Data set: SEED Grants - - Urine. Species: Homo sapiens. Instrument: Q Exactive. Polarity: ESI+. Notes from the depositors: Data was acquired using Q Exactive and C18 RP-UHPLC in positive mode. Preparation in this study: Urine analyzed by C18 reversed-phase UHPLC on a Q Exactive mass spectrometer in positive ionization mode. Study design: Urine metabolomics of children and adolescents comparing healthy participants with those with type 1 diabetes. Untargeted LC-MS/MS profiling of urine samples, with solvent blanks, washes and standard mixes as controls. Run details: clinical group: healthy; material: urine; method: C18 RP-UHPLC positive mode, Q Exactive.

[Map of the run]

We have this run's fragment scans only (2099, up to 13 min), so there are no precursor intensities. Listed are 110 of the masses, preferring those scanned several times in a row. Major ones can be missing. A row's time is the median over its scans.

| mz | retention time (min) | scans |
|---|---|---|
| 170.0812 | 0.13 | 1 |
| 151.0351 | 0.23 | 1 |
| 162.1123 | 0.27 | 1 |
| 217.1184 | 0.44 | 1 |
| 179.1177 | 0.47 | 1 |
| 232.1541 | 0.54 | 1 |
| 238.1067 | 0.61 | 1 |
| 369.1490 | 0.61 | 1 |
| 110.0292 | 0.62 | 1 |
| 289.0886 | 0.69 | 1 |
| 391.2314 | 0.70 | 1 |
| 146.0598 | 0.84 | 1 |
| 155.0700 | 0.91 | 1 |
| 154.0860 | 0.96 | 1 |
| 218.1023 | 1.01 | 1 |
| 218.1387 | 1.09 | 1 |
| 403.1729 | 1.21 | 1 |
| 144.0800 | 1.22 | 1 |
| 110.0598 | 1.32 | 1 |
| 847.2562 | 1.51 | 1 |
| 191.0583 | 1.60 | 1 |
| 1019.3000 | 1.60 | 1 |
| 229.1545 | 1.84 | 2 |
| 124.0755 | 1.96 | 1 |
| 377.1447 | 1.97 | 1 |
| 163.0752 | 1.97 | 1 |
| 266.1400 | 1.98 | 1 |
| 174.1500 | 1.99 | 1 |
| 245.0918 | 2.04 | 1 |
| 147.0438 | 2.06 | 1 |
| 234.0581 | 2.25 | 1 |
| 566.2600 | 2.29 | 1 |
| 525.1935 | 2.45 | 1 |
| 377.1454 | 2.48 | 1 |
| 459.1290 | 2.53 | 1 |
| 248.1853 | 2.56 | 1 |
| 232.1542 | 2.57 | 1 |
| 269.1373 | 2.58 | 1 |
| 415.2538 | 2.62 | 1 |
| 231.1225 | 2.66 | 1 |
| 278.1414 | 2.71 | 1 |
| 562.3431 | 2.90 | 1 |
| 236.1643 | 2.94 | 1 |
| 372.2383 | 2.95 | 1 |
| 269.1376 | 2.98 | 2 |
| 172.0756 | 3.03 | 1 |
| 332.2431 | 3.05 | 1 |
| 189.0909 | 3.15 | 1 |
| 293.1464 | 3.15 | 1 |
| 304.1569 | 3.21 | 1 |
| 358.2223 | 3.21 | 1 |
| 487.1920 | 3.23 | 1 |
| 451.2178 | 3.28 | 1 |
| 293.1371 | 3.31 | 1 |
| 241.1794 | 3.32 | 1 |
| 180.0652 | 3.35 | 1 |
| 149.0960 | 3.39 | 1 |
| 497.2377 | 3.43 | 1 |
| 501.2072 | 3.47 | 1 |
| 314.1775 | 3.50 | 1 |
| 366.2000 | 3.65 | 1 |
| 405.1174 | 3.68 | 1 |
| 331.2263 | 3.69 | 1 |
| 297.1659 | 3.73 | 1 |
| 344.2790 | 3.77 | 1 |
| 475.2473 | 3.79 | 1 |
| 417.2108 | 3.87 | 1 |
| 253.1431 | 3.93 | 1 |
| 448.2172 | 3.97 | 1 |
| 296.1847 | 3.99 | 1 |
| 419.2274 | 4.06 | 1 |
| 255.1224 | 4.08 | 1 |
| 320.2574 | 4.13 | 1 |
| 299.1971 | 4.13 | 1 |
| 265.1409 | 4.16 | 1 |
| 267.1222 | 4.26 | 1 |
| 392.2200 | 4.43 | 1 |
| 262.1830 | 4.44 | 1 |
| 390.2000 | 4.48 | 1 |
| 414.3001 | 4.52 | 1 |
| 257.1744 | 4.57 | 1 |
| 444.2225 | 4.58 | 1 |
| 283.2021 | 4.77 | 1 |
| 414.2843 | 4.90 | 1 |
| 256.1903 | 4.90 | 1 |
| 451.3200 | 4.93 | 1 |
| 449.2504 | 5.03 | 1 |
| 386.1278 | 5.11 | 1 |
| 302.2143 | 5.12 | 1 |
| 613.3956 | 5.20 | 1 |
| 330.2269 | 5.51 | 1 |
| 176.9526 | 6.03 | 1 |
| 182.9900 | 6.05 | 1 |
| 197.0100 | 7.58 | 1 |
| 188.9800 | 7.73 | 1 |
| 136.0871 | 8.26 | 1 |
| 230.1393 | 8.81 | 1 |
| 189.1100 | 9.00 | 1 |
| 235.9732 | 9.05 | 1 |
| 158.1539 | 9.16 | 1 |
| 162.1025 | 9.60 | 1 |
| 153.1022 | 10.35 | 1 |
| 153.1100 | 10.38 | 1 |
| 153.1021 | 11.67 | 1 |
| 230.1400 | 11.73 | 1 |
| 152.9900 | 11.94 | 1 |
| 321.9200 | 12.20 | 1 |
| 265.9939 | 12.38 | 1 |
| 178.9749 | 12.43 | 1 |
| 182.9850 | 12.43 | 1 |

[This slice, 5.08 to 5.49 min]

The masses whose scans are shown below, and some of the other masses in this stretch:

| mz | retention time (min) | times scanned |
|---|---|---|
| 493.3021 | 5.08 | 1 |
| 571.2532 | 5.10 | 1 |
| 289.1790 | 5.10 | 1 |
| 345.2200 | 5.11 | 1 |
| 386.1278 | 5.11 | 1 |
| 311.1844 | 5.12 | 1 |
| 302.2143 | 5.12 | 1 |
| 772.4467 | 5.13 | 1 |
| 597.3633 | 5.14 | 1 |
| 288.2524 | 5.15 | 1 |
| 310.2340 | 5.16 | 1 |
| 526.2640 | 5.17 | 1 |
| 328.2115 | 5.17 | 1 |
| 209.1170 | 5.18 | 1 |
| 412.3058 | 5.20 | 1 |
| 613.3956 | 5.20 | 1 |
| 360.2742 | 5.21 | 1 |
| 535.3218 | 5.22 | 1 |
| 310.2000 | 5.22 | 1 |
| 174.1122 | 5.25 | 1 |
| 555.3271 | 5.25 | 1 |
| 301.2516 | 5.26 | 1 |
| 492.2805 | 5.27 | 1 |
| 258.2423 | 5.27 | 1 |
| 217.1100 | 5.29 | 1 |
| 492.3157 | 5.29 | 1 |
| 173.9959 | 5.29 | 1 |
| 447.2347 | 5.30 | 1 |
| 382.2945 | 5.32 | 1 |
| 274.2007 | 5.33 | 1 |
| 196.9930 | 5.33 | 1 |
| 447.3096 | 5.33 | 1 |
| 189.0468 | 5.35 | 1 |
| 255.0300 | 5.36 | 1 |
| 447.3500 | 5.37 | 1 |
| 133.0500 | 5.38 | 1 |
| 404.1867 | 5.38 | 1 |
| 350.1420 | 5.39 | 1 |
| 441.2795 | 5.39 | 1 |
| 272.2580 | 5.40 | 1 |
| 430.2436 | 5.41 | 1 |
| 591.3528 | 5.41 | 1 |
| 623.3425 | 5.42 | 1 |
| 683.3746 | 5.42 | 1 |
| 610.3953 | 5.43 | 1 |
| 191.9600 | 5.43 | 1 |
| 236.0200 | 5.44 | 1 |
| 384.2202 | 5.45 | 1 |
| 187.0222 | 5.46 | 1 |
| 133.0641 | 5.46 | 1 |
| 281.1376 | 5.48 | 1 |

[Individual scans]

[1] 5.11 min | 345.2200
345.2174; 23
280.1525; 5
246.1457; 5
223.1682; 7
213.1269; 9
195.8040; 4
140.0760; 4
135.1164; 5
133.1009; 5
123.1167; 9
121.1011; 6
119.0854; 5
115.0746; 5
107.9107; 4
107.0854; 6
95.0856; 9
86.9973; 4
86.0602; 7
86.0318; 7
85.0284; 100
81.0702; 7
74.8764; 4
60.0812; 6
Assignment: By mass alone: 135.1164 C10H15+, 123.1167 C9H15+, 121.1011 C9H13+, 119.0854 C9H11+, 107.0854 C8H11+, 95.0856 C7H11+, 86.0602 C4H8NO+, 85.0284 C4H5O2+, 81.0702 C6H9+, 60.0812 C3H10N+. Often a marker: 85.0284 (the acylcarnitine marker); isomers are possible. Formula candidates: C17H33N2O3S+, score 0.26. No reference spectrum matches.

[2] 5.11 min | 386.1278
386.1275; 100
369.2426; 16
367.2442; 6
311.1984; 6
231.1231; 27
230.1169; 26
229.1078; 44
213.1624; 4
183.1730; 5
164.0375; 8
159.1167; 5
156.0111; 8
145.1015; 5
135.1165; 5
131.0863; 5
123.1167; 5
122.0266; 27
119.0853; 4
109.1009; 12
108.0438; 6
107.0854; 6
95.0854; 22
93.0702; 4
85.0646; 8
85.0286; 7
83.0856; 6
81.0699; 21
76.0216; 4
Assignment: Likely formula C18H19N5O3S ([M+H]+, ion C18H20N5O3S+).
Chance of each structure for C18H19N5O3S [M+H]+: Nc1ccc(S(=O)(=O)Nc2nc3ccccc3nc2N2CCOCC2)cc1 0.16; other 0.84
Annotated peaks: m/z 76.0216 C2H6NS+; m/z 81.0699 C6H9+; m/z 83.0856 C6H11+; m/z 85.0286 C4H5O2+; m/z 85.0646 C5H9O+; m/z 93.0702 C7H9+; m/z 95.0854 C7H11+; m/z 107.0854 C8H11+; m/z 108.0438 C6H6NO+; m/z 109.1009 C8H13+; m/z 119.0853 C9H11+; m/z 122.0266 C3H8NO2S+; m/z 123.1167 C9H15+; m/z 131.0863 C10H11+; m/z 135.1165 C10H15+; m/z 145.1015 C11H13+; m/z 156.0111 C6H6NO2S+; m/z 159.1167 C12H15+; m/z 164.0375 C5H10NO3S+; m/z 229.1078 C12H13N4O+; m/z 230.1169 C14H16NO2+; m/z 231.1231 C12H15N4O+; m/z 386.1275 C18H20N5O3S+ (precursor)

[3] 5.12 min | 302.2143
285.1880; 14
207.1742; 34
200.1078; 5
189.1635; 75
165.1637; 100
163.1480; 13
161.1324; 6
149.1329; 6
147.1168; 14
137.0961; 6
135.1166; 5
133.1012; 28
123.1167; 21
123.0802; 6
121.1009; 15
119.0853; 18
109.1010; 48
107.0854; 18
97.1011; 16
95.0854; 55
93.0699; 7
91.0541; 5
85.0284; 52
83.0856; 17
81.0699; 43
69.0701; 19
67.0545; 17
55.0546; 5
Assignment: Best ion formula, uncertain: C16H32NO2S+.
Annotated peaks: m/z 55.0546 C4H7+; m/z 67.0545 C5H7+; m/z 69.0701 C5H9+; m/z 81.0699 C6H9+; m/z 83.0856 C6H11+; m/z 85.0284 C4H5O2+; m/z 91.0541 C7H7+; m/z 93.0699 C7H9+; m/z 95.0854 C7H11+; m/z 97.1011 C7H13+; m/z 107.0854 C8H11+; m/z 109.1010 C8H13+; m/z 119.0853 C9H11+; m/z 121.1009 C9H13+; m/z 123.0802 C8H11O+; m/z 123.1167 C9H15+; m/z 133.1012 C10H13+; m/z 135.1166 C10H15+; m/z 137.0961 C9H13O+; m/z 147.1168 C11H15+; m/z 149.1329 C11H17+; m/z 161.1324 C12H17+; m/z 163.1480 C12H19+; m/z 165.1637 C12H21+; m/z 189.1635 C14H21+; m/z 207.1742 C14H23O+; m/z 285.1880 C16H29O2S+ loss of NH3

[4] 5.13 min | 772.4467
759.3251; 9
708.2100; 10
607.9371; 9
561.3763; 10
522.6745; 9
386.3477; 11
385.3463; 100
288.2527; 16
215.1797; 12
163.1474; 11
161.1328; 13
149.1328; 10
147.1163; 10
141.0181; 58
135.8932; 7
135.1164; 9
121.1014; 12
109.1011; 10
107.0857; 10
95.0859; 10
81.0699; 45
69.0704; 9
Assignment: Likely formula C39H62O14 ([M+NH4]+, ion C39H66NO14+).
Annotated peaks: m/z 69.0704 C5H9+; m/z 81.0699 C6H9+; m/z 95.0859 C7H11+; m/z 107.0857 C8H11+; m/z 109.1011 C8H13+; m/z 121.1014 C9H13+; m/z 135.1164 C10H15+; m/z 141.0181 C6H5O4+; m/z 147.1163 C11H15+; m/z 149.1328 C11H17+; m/z 161.1328 C12H17+; m/z 163.1474 C12H19+; m/z 215.1797 C16H23+; m/z 288.2527 C16H34NO3+; m/z 385.3463 C27H45O+; m/z 561.3763 C33H53O7+

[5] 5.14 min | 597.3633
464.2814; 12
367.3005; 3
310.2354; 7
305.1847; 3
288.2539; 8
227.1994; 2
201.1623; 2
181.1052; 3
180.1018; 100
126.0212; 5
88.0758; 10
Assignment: Tentatively Stercobilinogen, CCC1C(=O)NC(Cc2[nH]c(Cc3[nH]c(CC4NC(=O)C(C)C4CC)c(C)c3CCC(=O)O)c(CCC(=O)O)c2C)C1C (C33H48N4O6, [M+H]+). This ion alone may not settle the call.
Annotated peaks: m/z 88.0758 C4H10NO+; m/z 180.1018 C10H14NO2+; m/z 288.2539 C16H34NO3+

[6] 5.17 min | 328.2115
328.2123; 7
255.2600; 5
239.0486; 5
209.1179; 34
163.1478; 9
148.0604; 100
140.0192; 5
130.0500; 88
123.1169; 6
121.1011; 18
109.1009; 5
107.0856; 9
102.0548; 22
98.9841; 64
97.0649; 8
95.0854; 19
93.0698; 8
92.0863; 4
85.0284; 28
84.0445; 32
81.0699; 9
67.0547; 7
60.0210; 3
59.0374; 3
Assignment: Composition C17H30NO5+; not identified further. Class: Carboxylic acids and derivatives.
Annotated peaks: m/z 67.0547 C5H7+; m/z 81.0699 C6H9+; m/z 84.0445 C4H6NO+; m/z 85.0284 C4H5O2+; m/z 93.0698 C7H9+; m/z 95.0854 C7H11+; m/z 97.0649 C6H9O+; m/z 102.0548 C4H8NO2+; m/z 107.0856 C8H11+; m/z 109.1009 C8H13+; m/z 121.1011 C9H13+; m/z 123.1169 C9H15+; m/z 130.0500 C5H8NO3+; m/z 148.0604 C5H10NO4+; m/z 163.1478 C12H19+; m/z 209.1179 C12H17O3+; m/z 328.2123 C17H30NO5+ (precursor)

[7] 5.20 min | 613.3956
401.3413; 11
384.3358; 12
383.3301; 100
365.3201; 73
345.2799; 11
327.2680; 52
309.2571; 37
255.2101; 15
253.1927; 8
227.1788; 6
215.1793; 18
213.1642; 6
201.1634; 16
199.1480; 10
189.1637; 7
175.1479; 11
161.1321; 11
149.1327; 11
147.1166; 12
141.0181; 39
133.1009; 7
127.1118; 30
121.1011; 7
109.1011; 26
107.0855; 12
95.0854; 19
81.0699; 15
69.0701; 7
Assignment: Likely formula C33H56O10 ([M+H]+, ion C33H57O10+).
Annotated peaks: m/z 69.0701 C5H9+; m/z 81.0699 C6H9+; m/z 95.0854 C7H11+; m/z 107.0855 C8H11+; m/z 109.1011 C8H13+; m/z 121.1011 C9H13+; m/z 127.1118 C8H15O+; m/z 133.1009 C10H13+; m/z 141.0181 C6H5O4+; m/z 147.1166 C11H15+; m/z 149.1327 C11H17+; m/z 161.1321 C12H17+; m/z 175.1479 C13H19+; m/z 189.1637 C14H21+; m/z 199.1480 C15H19+; m/z 201.1634 C15H21+; m/z 213.1642 C16H21+; m/z 215.1793 C16H23+; m/z 227.1788 C17H23+; m/z 255.2101 C19H27+; m/z 309.2571 C23H33+; m/z 327.2680 C23H35O+; m/z 345.2799 C23H37O2+; m/z 383.3301 C27H43O+; m/z 401.3413 C27H45O2+

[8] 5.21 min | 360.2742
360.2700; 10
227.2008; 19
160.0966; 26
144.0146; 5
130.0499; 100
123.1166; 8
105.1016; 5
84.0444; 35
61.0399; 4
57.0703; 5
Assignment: Best ion formula, uncertain: C19H38NO5+.
Chance of each structure for C19H37NO5 [M+H]+: 2-(3-hydroxytetradecylamino)pentanedioic acid, CCCCCCCCCCCC(O)CCNC(CCC(=O)O)C(=O)O 0.14; 4-amino-5-(3-hydroxytetradecoxy)-5-oxopentanoic acid, CCCCCCCCCCCC(O)CCOC(=O)C(N)CCC(=O)O 0.04; CCCCCCCC(O)C(CCCCC)OC(=O)CCC(N)C(=O)O 0.03; CCCCCCCCCC(CCCCO)N(CCC(=O)O)CC(=O)O 0.03; other 0.76
Annotated peaks: m/z 57.0703 C4H9+; m/z 84.0444 C4H6NO+; m/z 123.1166 C9H15+; m/z 130.0499 C5H8NO3+; m/z 160.0966 C7H14NO3+; m/z 227.2008 C14H27O2+

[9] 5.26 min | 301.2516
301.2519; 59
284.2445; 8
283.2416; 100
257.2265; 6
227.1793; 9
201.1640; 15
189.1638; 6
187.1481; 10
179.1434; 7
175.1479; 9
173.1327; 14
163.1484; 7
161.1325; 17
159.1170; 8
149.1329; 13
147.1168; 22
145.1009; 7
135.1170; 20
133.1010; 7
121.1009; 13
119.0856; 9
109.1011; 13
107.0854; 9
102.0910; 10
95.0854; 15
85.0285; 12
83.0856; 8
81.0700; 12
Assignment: Composition C21H33O+; not identified further.
Annotated peaks: m/z 81.0700 C6H9+; m/z 83.0856 C6H11+; m/z 95.0854 C7H11+; m/z 107.0854 C8H11+; m/z 109.1011 C8H13+; m/z 119.0856 C9H11+; m/z 121.1009 C9H13+; m/z 133.1010 C10H13+; m/z 135.1170 C10H15+; m/z 145.1009 C11H13+; m/z 147.1168 C11H15+; m/z 149.1329 C11H17+; m/z 159.1170 C12H15+; m/z 161.1325 C12H17+; m/z 163.1484 C12H19+; m/z 173.1327 C13H17+; m/z 175.1479 C13H19+; m/z 179.1434 C12H19O+; m/z 187.1481 C14H19+; m/z 189.1638 C14H21+; m/z 201.1640 C15H21+; m/z 227.1793 C17H23+ loss of C4H10O; m/z 257.2265 C19H29+ loss of C2H4O; m/z 283.2416 C21H31+ loss of H2O; m/z 301.2519 C21H33O+ (precursor)

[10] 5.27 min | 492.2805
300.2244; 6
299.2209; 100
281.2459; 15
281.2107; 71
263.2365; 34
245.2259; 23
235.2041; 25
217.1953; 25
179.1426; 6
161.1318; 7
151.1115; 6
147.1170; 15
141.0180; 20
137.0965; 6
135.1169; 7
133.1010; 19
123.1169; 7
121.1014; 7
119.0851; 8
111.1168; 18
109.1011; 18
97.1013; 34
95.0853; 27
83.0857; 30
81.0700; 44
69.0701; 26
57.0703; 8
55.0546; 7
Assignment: Likely formula C23H38O10 ([M+NH4]+, ion C23H42NO10+).
Annotated peaks: m/z 55.0546 C4H7+; m/z 57.0703 C4H9+; m/z 69.0701 C5H9+; m/z 81.0700 C6H9+; m/z 83.0857 C6H11+; m/z 95.0853 C7H11+; m/z 97.1013 C7H13+; m/z 109.1011 C8H13+; m/z 111.1168 C8H15+; m/z 119.0851 C9H11+; m/z 121.1014 C9H13+; m/z 123.1169 C9H15+; m/z 133.1010 C10H13+; m/z 135.1169 C10H15+; m/z 137.0965 C9H13O+; m/z 141.0180 C6H5O4+; m/z 147.1170 C11H15+; m/z 151.1115 C10H15O+; m/z 161.1318 C12H17+; m/z 179.1426 C12H19O+; m/z 217.1953 C16H25+; m/z 245.2259 C18H29+; m/z 263.2365 C18H31O+; m/z 281.2107 C17H29O3+; m/z 299.2209 C17H31O4+

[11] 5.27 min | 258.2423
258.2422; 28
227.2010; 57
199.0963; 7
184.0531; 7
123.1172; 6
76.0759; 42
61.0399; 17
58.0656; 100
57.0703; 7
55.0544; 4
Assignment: Likely formula C15H31NO2 ([M+H]+, ion C15H32NO2+).
Annotated peaks: m/z 55.0544 C4H7+; m/z 57.0703 C4H9+; m/z 58.0656 C3H8N+; m/z 76.0759 C3H10NO+; m/z 123.1172 C9H15+; m/z 227.2010 C14H27O2+ loss of CH5N; m/z 258.2422 C15H32NO2+ (precursor)

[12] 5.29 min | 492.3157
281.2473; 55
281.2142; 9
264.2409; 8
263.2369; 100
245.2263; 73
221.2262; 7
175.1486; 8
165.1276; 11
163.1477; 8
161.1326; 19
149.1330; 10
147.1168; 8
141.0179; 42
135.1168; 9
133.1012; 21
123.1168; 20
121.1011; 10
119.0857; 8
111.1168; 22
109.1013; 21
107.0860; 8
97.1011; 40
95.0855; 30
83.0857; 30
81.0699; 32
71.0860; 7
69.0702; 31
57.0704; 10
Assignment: Likely formula C24H42O9 ([M+NH4]+, ion C24H46NO9+).
Chance of each structure for C24H42O9 [M+NH4]+: CCCCCCC(CC=CCCCCCCCC(=O)O)OC1OC(C(=O)O)C(O)C(O)C1O (in silico) 0.08; CCCCCCCCC=CC(CCCCCCC(=O)O)OC1OC(C(=O)O)C(O)C(O)C1O (in silico) 0.03; other 0.89
Annotated peaks: m/z 57.0704 C4H9+; m/z 69.0702 C5H9+; m/z 71.0860 C5H11+; m/z 81.0699 C6H9+; m/z 83.0857 C6H11+; m/z 95.0855 C7H11+; m/z 97.1011 C7H13+; m/z 107.0860 C8H11+; m/z 109.1013 C8H13+; m/z 111.1168 C8H15+; m/z 119.0857 C9H11+; m/z 121.1011 C9H13+; m/z 123.1168 C9H15+; m/z 133.1012 C10H13+; m/z 135.1168 C10H15+; m/z 141.0179 C6H5O4+; m/z 147.1168 C11H15+; m/z 149.1330 C11H17+; m/z 161.1326 C12H17+; m/z 163.1477 C12H19+; m/z 165.1276 C11H17O+; m/z 175.1486 C13H19+; m/z 221.2262 C16H29+; m/z 245.2263 C18H29+; m/z 263.2369 C18H31O+; m/z 281.2473 C18H33O2+

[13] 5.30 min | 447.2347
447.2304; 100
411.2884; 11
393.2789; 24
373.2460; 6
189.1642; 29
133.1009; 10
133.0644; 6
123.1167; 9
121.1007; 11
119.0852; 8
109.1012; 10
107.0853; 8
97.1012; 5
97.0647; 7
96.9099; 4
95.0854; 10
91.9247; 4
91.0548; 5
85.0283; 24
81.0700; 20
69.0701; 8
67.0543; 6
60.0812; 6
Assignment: By mass alone: 133.1009 C10H13+, 123.1167 C9H15+, 121.1007 C9H13+, 119.0852 C9H11+, 109.1012 C8H13+, 107.0853 C8H11+, 97.1012 C7H13+, 97.0647 C6H9O+, 95.0854 C7H11+, 91.0548 C7H7+, 85.0283 C4H5O2+, 81.0700 C6H9+, 69.0701 C5H9+, 67.0543 C5H7+, 60.0812 C3H10N+. Often a marker: 91.0548 (benzyl or tropylium), 85.0283 (the acylcarnitine marker); isomers are possible. No confident formula. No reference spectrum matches.

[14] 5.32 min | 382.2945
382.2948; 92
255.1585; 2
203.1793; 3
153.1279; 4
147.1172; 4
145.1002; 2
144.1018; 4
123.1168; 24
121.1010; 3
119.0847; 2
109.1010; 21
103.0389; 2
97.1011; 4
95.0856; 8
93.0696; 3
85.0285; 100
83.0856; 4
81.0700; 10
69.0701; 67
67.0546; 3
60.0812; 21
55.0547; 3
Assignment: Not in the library, but it fragments like CAR 18:2 offset by -42.0470 = -C3H6. Likely C22H39NO4, observed as [M+H]+. Likely change: C3H6 fewer (shorter chain). The link is tentative.
Annotated peaks: m/z 55.0547 C4H7+; m/z 60.0812 C3H10N+; m/z 67.0546 C5H7+; m/z 69.0701 C5H9+; m/z 81.0700 C6H9+; m/z 83.0856 C6H11+; m/z 85.0285 C4H5O2+; m/z 95.0856 C7H11+; m/z 97.1011 C7H13+; m/z 109.1010 C8H13+; m/z 119.0847 C9H11+; m/z 121.1010 C9H13+; m/z 123.1168 C9H15+; m/z 144.1018 C7H14NO2+; m/z 147.1172 C11H15+; m/z 203.1793 C15H23+; m/z 382.2948 C22H40NO4+ (precursor)

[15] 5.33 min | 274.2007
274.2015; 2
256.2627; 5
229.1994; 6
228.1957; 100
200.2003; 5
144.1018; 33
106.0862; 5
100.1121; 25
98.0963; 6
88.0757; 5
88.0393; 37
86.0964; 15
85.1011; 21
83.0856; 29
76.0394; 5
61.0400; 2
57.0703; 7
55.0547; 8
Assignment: Likely formula C14H27NO4 ([M+H]+, ion C14H28NO4+).
Annotated peaks: m/z 55.0547 C4H7+; m/z 57.0703 C4H9+; m/z 76.0394 C2H6NO2+; m/z 83.0856 C6H11+; m/z 85.1011 C6H13+; m/z 86.0964 C5H12N+; m/z 88.0393 C3H6NO2+; m/z 88.0757 C4H10NO+; m/z 98.0963 C6H12N+; m/z 100.1121 C6H14N+; m/z 106.0862 C4H12NO2+; m/z 144.1018 C7H14NO2+; m/z 200.2003 C12H26NO+ loss of C2H2O3; m/z 228.1957 C13H26NO2+ loss of CH2O2; m/z 274.2015 C14H28NO4+ (precursor)

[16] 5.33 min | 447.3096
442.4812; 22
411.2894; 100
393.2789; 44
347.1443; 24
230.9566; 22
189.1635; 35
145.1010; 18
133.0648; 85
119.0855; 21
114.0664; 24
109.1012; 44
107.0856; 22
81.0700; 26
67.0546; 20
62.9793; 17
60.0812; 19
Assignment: Best ion formula, uncertain: C27H43O5+.
Chance of each structure for C27H42O5 [M+H]+: hyousterone A, CC(CCCC(C)(C)O)C1CCC2(O)C3=CC(=O)C4=CC(O)C(O)CC4(C)C3CCC12C 0.16; other 0.84
Annotated peaks: m/z 67.0546 C5H7+; m/z 81.0700 C6H9+; m/z 107.0856 C8H11+; m/z 109.1012 C8H13+; m/z 119.0855 C9H11+; m/z 133.0648 C9H9O+; m/z 145.1010 C11H13+; m/z 189.1635 C14H21+; m/z 393.2789 C27H37O2+ loss of 3 H2O; m/z 411.2894 C27H39O3+ loss of 2 H2O

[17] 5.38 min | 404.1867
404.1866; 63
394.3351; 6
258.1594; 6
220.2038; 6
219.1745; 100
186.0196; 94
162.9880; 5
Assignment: Best ion formula, uncertain: C20H31NNaO4S+.
Chance of each structure for C20H31NO4S [M+Na]+: CC(=O)NC(CSCc1cc(C(C)(C)C)c(O)c(C(C)(C)C)c1)C(=O)O 0.42; other 0.58
Annotated peaks: m/z 186.0196 C5H9NNaO3S+; m/z 219.1745 C15H23O+; m/z 220.2038 C13H27NNa+; m/z 404.1866 C20H31NNaO4S+ (precursor)

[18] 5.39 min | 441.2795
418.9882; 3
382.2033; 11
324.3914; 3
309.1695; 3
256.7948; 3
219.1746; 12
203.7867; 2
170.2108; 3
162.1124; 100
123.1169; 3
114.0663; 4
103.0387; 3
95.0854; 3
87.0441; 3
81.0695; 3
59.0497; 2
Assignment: By mass alone: 162.1124 C7H16NO3+. Formula candidates: C19H41N2O9+, score 0.09. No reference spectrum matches.

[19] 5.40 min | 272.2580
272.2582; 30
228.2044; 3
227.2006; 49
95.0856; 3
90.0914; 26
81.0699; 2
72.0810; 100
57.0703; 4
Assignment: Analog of Lauryl diethanolamide (CCCCCCCCCCCC(=O)N(CCO)CCO); mass difference -15.9949, -O. Ion C16H34NO2+, neutral C16H33NO2. Suggests one oxygen fewer (a deoxy form). Treat the relationship as a lead only.
Annotated peaks: m/z 57.0703 C4H9+; m/z 72.0810 C4H10N+; m/z 81.0699 C6H9+; m/z 90.0914 C4H12NO+; m/z 95.0856 C7H11+; m/z 227.2006 C14H27O2+ loss of C2H7N; m/z 272.2582 C16H34NO2+ (precursor)

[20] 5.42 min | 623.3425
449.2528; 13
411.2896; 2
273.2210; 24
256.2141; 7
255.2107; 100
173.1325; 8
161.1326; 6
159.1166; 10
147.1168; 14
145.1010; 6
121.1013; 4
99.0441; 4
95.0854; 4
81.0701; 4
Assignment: Likely formula C33H50O11 ([M+H]+, ion C33H51O11+). Class: Steroids and steroid derivatives.
Chance of each structure for C33H50O11 [M+H]+: CC1C2C(CC3C4CCC5CC(OC6OC(C(=O)O)C(O)C(O)C6O)CCC5(C)C4CCC32C)OC12CCC(C(=O)O)CO2 (in silico) 0.14; other 0.86
Annotated peaks: m/z 81.0701 C6H9+; m/z 95.0854 C7H11+; m/z 121.1013 C9H13+; m/z 145.1010 C11H13+; m/z 147.1168 C11H15+; m/z 159.1166 C12H15+; m/z 161.1326 C12H17+; m/z 173.1325 C13H17+; m/z 255.2107 C19H27+; m/z 273.2210 C19H29O+; m/z 449.2528 C25H37O7+

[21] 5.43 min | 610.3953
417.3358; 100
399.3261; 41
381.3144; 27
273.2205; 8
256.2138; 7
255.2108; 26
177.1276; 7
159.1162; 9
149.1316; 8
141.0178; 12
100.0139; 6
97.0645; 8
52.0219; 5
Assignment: Likely formula C33H52O9 ([M+NH4]+, ion C33H56NO9+). Class: Steroids and steroid derivatives.
Annotated peaks: m/z 97.0645 C6H9O+; m/z 141.0178 C6H5O4+; m/z 149.1316 C11H17+; m/z 159.1162 C12H15+; m/z 177.1276 C12H17O+; m/z 255.2108 C19H27+; m/z 273.2205 C19H29O+; m/z 381.3144 C27H41O+; m/z 399.3261 C27H43O2+; m/z 417.3358 C27H45O3+

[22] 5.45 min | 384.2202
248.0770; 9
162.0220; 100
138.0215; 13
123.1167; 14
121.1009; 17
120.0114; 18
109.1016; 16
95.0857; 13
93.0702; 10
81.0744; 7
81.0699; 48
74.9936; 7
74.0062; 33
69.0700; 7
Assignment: Likely formula C20H33NO4S ([M+H]+, ion C20H34NO4S+).
Annotated peaks: m/z 69.0700 C5H9+; m/z 74.0062 C2H4NS+; m/z 81.0699 C6H9+; m/z 93.0702 C7H9+; m/z 95.0857 C7H11+; m/z 109.1016 C8H13+; m/z 120.0114 C3H6NO2S+; m/z 121.1009 C9H13+; m/z 123.1167 C9H15+; m/z 138.0215 C3H8NO3S+; m/z 162.0220 C5H8NO3S+

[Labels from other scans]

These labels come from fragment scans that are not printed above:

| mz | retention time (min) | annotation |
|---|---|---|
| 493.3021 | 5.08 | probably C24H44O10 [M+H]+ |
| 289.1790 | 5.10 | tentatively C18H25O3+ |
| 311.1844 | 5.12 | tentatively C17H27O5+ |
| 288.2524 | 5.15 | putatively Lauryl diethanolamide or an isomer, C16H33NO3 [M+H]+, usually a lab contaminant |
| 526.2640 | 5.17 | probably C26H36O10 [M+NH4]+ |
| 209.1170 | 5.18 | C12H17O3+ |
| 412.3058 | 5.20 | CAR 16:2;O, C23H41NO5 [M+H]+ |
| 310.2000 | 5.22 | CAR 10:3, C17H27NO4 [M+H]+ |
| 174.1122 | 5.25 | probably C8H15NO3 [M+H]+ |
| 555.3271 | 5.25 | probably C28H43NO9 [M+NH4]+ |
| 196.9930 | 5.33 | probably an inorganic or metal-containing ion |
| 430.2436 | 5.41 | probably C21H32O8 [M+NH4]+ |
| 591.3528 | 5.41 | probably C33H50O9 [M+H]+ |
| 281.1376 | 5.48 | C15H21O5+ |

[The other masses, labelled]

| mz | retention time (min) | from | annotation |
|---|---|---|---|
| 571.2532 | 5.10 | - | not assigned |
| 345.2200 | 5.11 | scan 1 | not assigned |
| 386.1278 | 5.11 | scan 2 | probably C18H19N5O3S [M+H]+ |
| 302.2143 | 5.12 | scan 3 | tentatively C16H32NO2S+ |
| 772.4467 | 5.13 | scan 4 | probably C39H62O14 [M+NH4]+ |
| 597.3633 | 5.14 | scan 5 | tentatively Stercobilinogen, C33H48N4O6 [M+H]+ |
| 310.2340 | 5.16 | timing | probably [M+Na]+ of the molecule that gives 288.2524 (putatively Lauryl diethanolamide or an isomer), usually a lab contaminant |
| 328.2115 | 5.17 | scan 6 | C17H30NO5+ |
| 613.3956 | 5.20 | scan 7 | probably C33H56O10 [M+H]+ |
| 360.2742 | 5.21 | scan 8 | tentatively C19H38NO5+ |
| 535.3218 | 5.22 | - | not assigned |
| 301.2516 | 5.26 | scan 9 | C21H33O+ |
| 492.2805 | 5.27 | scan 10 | probably C23H38O10 [M+NH4]+ |
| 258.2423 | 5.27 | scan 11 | probably C15H31NO2 [M+H]+ |
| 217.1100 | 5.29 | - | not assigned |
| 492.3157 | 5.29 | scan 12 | probably C24H42O9 [M+NH4]+ |
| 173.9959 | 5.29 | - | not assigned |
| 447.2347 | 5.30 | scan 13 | not assigned |
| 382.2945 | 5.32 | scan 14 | probably C22H39NO4 [M+H]+ |
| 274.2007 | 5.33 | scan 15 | probably C14H27NO4 [M+H]+ |
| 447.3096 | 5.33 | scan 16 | tentatively C27H43O5+ |
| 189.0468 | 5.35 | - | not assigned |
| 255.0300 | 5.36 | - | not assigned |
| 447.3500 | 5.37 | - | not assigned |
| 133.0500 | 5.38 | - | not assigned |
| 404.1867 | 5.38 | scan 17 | tentatively C20H31NNaO4S+ |
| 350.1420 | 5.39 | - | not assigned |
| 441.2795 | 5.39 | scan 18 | not assigned |
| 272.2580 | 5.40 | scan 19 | C16H34NO2+ |
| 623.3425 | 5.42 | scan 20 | probably C33H50O11 [M+H]+ |
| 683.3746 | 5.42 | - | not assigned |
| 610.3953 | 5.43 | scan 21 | probably C33H52O9 [M+NH4]+ |
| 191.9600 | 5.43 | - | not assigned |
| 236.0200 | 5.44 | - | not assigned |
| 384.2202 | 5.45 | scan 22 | probably C20H33NO4S [M+H]+ |
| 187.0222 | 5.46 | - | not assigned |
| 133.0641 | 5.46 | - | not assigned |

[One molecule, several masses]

- At 5.15 min, 2 masses probably come from one molecule, putatively Lauryl diethanolamide or an isomer (C16H33NO3), usually a lab contaminant: 288.2524 [M+H]+ and 310.2340 [M+Na]+.